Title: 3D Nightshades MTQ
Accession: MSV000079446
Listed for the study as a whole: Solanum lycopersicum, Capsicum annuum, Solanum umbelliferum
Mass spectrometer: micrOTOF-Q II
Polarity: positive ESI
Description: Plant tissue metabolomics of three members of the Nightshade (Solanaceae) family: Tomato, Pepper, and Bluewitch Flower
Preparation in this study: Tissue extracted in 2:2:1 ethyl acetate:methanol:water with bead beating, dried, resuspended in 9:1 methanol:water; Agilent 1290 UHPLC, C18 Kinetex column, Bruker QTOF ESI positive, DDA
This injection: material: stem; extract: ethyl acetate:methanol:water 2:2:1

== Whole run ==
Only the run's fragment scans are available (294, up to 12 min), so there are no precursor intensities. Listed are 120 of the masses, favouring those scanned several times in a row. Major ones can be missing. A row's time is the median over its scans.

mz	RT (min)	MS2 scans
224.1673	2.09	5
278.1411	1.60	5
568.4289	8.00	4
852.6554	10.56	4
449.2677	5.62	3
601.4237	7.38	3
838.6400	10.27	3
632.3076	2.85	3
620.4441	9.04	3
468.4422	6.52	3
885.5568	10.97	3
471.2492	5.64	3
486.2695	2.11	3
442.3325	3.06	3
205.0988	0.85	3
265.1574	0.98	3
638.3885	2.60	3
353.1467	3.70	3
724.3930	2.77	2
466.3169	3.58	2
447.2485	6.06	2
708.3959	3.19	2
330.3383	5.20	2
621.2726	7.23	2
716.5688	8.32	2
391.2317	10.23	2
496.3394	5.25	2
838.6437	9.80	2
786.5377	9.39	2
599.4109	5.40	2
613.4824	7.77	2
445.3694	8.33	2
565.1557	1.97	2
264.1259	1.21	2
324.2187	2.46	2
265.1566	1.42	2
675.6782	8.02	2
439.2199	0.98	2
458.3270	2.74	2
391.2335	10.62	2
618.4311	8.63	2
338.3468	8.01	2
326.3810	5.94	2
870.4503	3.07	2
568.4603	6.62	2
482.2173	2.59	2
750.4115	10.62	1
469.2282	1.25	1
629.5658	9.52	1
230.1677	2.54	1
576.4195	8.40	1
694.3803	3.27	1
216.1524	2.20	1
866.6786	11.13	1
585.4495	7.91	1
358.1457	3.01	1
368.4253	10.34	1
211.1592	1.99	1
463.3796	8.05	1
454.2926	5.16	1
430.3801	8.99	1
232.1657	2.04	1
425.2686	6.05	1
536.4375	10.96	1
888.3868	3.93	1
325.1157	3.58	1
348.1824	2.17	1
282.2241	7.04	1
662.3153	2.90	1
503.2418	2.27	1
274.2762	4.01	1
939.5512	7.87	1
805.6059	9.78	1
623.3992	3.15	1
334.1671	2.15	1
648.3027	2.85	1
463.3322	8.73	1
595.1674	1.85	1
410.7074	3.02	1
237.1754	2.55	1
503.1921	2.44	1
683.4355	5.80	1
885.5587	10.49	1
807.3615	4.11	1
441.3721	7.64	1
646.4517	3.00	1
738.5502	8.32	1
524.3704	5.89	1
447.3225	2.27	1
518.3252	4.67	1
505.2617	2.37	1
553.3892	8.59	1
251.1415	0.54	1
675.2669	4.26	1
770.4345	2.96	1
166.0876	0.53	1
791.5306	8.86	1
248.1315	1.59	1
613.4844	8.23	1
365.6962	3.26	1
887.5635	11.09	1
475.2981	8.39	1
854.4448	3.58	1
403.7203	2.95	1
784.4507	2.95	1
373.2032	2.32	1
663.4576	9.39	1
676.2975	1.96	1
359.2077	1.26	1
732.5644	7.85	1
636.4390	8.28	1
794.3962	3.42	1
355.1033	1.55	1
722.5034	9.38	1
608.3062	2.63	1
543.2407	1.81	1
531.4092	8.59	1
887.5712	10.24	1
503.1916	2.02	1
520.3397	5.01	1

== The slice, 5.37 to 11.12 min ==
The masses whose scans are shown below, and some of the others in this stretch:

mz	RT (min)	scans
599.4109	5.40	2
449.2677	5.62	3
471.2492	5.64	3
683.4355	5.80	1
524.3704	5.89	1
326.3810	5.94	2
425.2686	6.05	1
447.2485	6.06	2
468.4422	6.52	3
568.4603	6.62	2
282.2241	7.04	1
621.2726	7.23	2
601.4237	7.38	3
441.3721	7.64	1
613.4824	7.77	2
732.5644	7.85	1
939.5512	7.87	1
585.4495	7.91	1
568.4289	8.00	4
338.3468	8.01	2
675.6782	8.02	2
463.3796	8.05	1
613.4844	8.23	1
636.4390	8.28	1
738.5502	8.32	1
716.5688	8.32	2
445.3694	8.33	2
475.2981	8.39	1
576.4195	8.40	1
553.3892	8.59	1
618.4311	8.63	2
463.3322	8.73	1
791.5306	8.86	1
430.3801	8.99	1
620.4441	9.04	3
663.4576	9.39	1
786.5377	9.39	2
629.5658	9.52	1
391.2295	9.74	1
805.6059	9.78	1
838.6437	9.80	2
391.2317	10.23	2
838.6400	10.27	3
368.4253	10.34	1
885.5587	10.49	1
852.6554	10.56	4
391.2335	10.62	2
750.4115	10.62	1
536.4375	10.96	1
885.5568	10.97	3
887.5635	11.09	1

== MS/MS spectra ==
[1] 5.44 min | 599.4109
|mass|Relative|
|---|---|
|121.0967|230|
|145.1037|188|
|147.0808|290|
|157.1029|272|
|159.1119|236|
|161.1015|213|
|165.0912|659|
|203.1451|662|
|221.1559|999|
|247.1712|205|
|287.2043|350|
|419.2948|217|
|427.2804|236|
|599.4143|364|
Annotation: Best ion formula, uncertain: C40H55O4+.
Peaks: 147.0808 C10H11O+ | 157.1029 C12H13+ | 165.0912 C10H13O2+ | 203.1451 C14H19O+ | 221.1559 C14H21O2+ | 247.1712 C16H23O2+ | 287.2043 C19H27O2+ | 419.2948 C29H39O2+ | 599.4143 C40H55O4+ precursor

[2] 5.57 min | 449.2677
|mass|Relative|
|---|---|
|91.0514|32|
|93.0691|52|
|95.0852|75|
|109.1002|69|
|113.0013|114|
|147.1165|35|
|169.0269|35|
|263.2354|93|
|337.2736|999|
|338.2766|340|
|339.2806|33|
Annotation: [M+H]+ of C22H41O7P; a weak lead is CCCCCC=CCC=CCCCCCCCC(=O)OCC(O)COP(=O)(O)OC or something close to it.
Peaks: 95.0852 C7H11+ | 113.0013 CH6O4P+ | 337.2736 C21H37O3+

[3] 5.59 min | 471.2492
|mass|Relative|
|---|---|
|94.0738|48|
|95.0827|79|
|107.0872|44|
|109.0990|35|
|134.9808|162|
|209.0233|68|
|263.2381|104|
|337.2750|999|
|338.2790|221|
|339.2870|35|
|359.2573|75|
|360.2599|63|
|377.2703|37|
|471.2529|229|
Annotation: Elutes with scan 2, and the two masses fit one molecule, C22H41O7P, as [M+H]+ there and [M+Na]+ here. The ion is then C22H41NaO7P+.
Peaks: 107.0872 C8H11+ | 359.2573 C21H36NaO3+ | 471.2529 C22H41NaO7P+ precursor
Ranked candidates for C22H41O7P [M+Na]+: CCCCCC=CCC=CCCCCCCCC(=O)OCC(O)COP(=O)(O)OC: 0.48 | CCCCCC=CCC=CCCCCCCCC(=O)OC(CO)COP(=O)(O)OC (in silico): 0.06 | other: 0.46

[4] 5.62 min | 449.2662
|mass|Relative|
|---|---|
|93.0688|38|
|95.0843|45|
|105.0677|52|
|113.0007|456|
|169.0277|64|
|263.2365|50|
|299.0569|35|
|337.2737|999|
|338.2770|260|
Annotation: [M+H]+ of C22H41O7P; a weak lead is CCCCCC=CCC=CCCCCCCCC(=O)OCC(O)COP(=O)(O)OC or something close to it.
Peaks: 113.0007 CH6O4P+ | 169.0277 C4H10O5P+ | 337.2737 C21H37O3+

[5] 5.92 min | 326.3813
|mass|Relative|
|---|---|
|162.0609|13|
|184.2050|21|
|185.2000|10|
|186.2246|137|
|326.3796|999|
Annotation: Best ion formula, uncertain: C22H48N+. A better scan would help confirm this.

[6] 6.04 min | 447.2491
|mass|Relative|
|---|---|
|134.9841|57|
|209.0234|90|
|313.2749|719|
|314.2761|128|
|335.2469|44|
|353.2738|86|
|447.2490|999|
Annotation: [M+Na]+ of C20H41O7P; a weak lead is CCCCCCCCCCCCCCCC(=O)OCC(O)COP(=O)(O)OC or something close to it.
Peaks: 134.9841 C3H4O4P+ | 313.2749 C19H37O3+ | 447.2490 C20H41NaO7P+ precursor

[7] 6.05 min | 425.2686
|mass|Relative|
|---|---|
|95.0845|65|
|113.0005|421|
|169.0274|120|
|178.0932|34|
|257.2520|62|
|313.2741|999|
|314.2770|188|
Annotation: Comes out with scan 6, and together they fit one molecule, C20H41O7P, as [M+Na]+ there and [M+H]+ here. [M+H]+ of C20H41O7P; a weak lead is CCCCCCCCCCCCCCCC(=O)OCC(O)COP(=O)(O)OC or something close to it.
Peaks: 113.0005 CH6O4P+ | 169.0274 C4H10O5P+ | 313.2741 C19H37O3+

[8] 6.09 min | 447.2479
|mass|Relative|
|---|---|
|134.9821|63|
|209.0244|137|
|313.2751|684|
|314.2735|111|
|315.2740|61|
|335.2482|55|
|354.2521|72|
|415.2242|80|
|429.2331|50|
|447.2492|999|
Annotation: [M+Na]+ of C20H41O7P; a weak lead is CCCCCCCCCCCCCCCC(=O)OCC(O)COP(=O)(O)OC or something close to it.
Peaks: 134.9821 CH5NaO4P+ | 313.2751 C19H37O3+ | 415.2242 C19H37NaO6P+ | 447.2492 C20H41NaO7P+ precursor

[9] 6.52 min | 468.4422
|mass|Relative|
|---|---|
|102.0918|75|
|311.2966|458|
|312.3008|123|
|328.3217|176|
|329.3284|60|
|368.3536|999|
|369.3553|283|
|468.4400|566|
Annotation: Ranked ion formulas (unconfirmed): C29H58NO3+, score 0.87. The first would be C29H57NO3 as [M+H]+. Under C29H58NO3+: assigned product ions: 368.3536 C23H46NO2+, 328.3217 C20H42NO2+, 311.2966 C20H39O2+, 102.0918 C5H12NO+. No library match.

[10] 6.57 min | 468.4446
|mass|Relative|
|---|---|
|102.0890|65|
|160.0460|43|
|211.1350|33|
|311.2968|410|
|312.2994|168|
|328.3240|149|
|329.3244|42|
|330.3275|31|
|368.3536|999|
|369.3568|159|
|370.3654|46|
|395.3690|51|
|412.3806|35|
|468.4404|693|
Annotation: [M+H]+ of C29H57NO3; probably CCCCCCCCCCCCCCCCCC(=O)OCCN1C(C)(C)CC(O)CC1(C)C or a near isomer. A better scan would help confirm this.
Peaks: 311.2968 C20H39O2+ | 328.3240 C20H42NO2+ | 368.3536 C23H46NO2+ | 468.4404 C29H58NO3+ precursor

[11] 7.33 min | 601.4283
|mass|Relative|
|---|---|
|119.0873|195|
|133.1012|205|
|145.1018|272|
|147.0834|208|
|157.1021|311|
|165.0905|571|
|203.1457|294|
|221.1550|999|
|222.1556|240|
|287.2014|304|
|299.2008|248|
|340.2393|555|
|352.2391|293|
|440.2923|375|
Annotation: Best ion formula, uncertain: C40H57O4+.
Peaks: 119.0873 C9H11+ | 133.1012 C10H13+ | 145.1018 C11H13+ | 157.1021 C12H13+ | 203.1457 C14H19O+ | 221.1550 C14H21O2+ | 287.2014 C19H27O2+ | 299.2008 C20H27O2+ | 340.2393 C23H32O2+• | 440.2923 C28H40O4+•

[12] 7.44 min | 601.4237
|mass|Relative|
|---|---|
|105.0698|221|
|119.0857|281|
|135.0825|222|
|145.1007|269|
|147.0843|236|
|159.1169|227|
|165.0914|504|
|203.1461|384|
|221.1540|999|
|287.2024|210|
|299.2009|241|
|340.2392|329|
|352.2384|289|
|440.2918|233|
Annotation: Best ion formula, uncertain: C40H57O4+.
Peaks: 105.0698 C8H9+ | 119.0857 C9H11+ | 135.0825 C9H11O+ | 159.1169 C12H15+ | 165.0914 C10H13O2+ | 221.1540 C14H21O2+ | 287.2024 C19H27O2+ | 299.2009 C20H27O2+ | 440.2918 C28H40O4+•

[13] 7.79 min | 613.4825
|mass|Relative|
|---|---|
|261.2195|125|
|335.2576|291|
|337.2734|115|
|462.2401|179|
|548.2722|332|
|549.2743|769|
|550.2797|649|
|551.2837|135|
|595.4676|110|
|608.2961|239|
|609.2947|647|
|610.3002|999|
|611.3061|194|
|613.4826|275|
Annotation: Best ion formula, uncertain: C39H65O5+. Some main peaks are unassigned, so the spectrum may be mixed.

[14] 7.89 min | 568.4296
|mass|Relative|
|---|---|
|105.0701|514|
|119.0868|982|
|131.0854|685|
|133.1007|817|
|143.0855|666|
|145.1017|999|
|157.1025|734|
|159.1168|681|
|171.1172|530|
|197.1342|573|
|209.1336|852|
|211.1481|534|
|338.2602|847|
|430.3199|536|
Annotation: Small ions: 157.1025 C12H13+, 145.1017 C11H13+, 119.0868 C9H11+, 105.0701 C8H9+. Formula: undetermined. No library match.

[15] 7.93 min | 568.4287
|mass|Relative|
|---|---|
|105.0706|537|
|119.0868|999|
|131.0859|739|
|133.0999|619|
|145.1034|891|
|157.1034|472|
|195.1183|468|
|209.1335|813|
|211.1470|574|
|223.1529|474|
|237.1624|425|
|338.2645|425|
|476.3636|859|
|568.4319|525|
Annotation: Small ions: 131.0859 C10H11+, 119.0868 C9H11+, 105.0706 C8H9+. Formula: undetermined. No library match.

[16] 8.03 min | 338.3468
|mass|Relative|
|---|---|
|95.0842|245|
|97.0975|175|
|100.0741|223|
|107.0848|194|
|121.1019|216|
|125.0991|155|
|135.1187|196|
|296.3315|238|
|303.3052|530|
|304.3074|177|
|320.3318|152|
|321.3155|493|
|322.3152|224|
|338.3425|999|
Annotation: Small ions: 135.1187 C10H15+, 121.1019 C9H13+. Formula: undetermined. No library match.

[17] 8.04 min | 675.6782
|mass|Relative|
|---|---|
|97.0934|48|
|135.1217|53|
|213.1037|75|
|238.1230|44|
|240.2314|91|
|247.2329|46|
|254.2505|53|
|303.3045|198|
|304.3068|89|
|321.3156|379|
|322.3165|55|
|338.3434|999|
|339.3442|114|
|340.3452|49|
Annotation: The ion is C44H87N2O2+. A better scan would help confirm this.
Peaks: 254.2505 C16H32NO+ | 321.3156 C22H41O+ | 338.3434 C22H44NO+

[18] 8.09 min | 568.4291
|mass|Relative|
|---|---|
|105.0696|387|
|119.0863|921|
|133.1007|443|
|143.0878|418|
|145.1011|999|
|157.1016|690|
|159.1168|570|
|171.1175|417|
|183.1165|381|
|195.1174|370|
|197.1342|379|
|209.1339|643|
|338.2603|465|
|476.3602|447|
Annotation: Small ions: 171.1175 C13H15+, 157.1016 C12H13+, 119.0863 C9H11+. Formula: undetermined. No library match.

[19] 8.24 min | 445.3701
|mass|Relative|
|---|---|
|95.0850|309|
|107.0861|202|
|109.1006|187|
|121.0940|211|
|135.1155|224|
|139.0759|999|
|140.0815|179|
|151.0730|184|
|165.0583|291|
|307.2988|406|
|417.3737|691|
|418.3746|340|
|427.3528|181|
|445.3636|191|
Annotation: Best ion formula, uncertain: C29H49O3+.

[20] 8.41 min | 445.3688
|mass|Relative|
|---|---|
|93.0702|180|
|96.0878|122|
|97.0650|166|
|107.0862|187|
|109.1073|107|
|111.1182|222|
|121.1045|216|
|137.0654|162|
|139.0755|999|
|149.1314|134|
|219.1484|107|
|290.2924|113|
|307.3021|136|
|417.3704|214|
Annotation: Best ion formula, uncertain: C29H49O3+. This spectrum alone may not be enough to confirm it.
Peaks: 93.0702 C7H9+ | 97.0650 C6H9O+ | 107.0862 C8H11+ | 111.1182 C8H15+ | 139.0755 C8H11O2+ | 307.3021 C21H39O+

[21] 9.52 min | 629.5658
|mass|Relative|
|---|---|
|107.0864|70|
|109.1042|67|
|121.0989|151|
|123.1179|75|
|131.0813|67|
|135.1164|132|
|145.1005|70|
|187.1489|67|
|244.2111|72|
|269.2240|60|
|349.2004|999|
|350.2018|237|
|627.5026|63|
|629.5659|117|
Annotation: Small ions: 131.0813 C5H11N2O2+, 123.1179 C9H15+, 107.0864 C8H11+. Formula: undetermined. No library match.

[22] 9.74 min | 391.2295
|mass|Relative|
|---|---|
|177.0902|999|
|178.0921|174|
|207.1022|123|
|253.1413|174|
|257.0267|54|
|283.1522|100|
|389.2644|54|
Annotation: [M+H]+ of C15H30N6O6, probably Hexa(methoxymethyl)melamine, COCN(COC)c1nc(N(COC)COC)nc(N(COC)COC)n1.
Peaks: 177.0902 C7H9N6+ | 253.1413 C9H21N2O6+
Ranked candidates for C15H30N6O6 [M+H]+: Hexa(methoxymethyl)melamine, COCN(COC)c1nc(N(COC)COC)nc(N(COC)COC)n1: 0.90 | other: 0.10

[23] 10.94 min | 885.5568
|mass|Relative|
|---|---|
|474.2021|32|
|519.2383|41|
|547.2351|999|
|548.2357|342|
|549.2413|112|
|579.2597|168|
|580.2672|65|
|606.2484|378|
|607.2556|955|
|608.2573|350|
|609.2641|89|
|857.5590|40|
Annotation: C55H73N4O6+; most likely C55H72N4O6 as [M+H]+. No structure assigned.
Peaks: 547.2351 C33H31N4O4+ | 579.2597 C34H35N4O5+ | 606.2484 C35H34N4O6+• | 607.2556 C35H35N4O6+

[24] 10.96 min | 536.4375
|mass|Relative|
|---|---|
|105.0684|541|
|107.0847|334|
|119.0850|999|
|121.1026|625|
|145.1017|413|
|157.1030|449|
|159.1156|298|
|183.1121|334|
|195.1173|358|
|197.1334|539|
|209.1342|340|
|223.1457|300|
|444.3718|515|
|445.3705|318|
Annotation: Small ions: 157.1030 C12H13+, 145.1017 C11H13+, 121.1026 C9H13+. Formula: undetermined. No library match.

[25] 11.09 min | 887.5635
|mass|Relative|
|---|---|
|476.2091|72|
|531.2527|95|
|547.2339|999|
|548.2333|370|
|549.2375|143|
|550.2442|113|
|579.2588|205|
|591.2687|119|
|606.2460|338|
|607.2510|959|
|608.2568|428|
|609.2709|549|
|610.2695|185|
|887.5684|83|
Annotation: Best ion formula, uncertain: C55H73N4O6+. What was isolated is the M+2 isotope of that ion.

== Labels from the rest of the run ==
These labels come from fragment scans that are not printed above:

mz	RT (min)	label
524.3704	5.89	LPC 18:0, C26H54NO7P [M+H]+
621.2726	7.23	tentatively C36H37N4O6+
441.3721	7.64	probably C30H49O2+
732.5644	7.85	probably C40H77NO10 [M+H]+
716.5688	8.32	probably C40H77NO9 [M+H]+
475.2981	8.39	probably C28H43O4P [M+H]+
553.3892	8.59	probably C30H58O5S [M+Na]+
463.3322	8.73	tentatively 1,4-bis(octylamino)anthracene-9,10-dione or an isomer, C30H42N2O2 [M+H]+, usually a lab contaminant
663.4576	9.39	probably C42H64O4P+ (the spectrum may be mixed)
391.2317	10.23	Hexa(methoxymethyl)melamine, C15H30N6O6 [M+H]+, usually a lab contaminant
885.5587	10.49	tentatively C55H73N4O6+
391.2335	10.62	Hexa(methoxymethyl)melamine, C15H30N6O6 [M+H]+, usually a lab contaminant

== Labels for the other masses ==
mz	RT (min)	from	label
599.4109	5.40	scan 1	tentatively C40H55O4+
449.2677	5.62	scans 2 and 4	tentatively CCCCCC=CCC=CCCCCCCCC(=O)OCC(O)COP(=O)(O)OC or an isomer, C22H41O7P [M+H]+
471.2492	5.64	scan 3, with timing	probably [M+Na]+ of the molecule that gives 449.2677 (tentatively CCCCCC=CCC=CCCCCCCCC(=O)OCC(O)COP(=O)(O)OC or an isomer)
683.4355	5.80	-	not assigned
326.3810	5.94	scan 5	tentatively C22H48N+
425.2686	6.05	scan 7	tentatively CCCCCCCCCCCCCCCC(=O)OCC(O)COP(=O)(O)OC or an isomer, C20H41O7P [M+H]+
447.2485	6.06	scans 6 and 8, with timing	probably [M+Na]+ of the molecule that gives 425.2686 (tentatively CCCCCCCCCCCCCCCC(=O)OCC(O)COP(=O)(O)OC or an isomer)
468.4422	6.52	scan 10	likely CCCCCCCCCCCCCCCCCC(=O)OCCN1C(C)(C)CC(O)CC1(C)C or an isomer, C29H57NO3 [M+H]+, usually a lab contaminant
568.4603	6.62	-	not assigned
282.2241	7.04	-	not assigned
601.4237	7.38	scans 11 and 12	tentatively C40H57O4+
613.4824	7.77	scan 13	tentatively C39H65O5+ (the spectrum may be mixed)
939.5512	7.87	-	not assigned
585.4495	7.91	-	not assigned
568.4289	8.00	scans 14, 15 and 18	not assigned
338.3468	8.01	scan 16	not assigned
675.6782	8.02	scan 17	probably C44H87N2O2+
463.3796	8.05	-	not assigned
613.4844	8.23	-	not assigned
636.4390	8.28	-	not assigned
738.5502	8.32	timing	probably [M+Na]+ of the molecule that gives 716.5688 (C40H77NO9)
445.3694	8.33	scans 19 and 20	tentatively C29H49O3+
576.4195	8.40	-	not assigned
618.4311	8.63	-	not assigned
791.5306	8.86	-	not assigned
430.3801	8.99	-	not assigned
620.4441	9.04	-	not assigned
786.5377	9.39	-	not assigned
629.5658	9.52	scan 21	not assigned
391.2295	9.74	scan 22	likely Hexa(methoxymethyl)melamine, C15H30N6O6 [M+H]+, usually a lab contaminant
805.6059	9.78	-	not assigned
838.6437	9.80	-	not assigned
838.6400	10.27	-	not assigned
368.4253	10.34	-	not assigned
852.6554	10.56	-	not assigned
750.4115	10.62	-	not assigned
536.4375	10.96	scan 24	not assigned
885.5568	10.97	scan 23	probably C55H72N4O6 [M+H]+
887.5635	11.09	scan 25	perhaps an isotope peak of C55H73N4O6+

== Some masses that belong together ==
- At 5.62 min, 2 masses probably come from one molecule, tentatively CCCCCC=CCC=CCCCCCCCC(=O)OCC(O)COP(=O)(O)OC or an isomer (C22H41O7P): 449.2677 [M+H]+ and 471.2492 [M+Na]+.
- At 6.05 min, 2 masses probably come from one molecule, tentatively CCCCCCCCCCCCCCCC(=O)OCC(O)COP(=O)(O)OC or an isomer (C20H41O7P): 425.2686 [M+H]+ and 447.2485 [M+Na]+.
- At 8.32 min, 2 masses probably come from one molecule, C40H77NO9: 716.5688 [M+H]+ and 738.5502 [M+Na]+.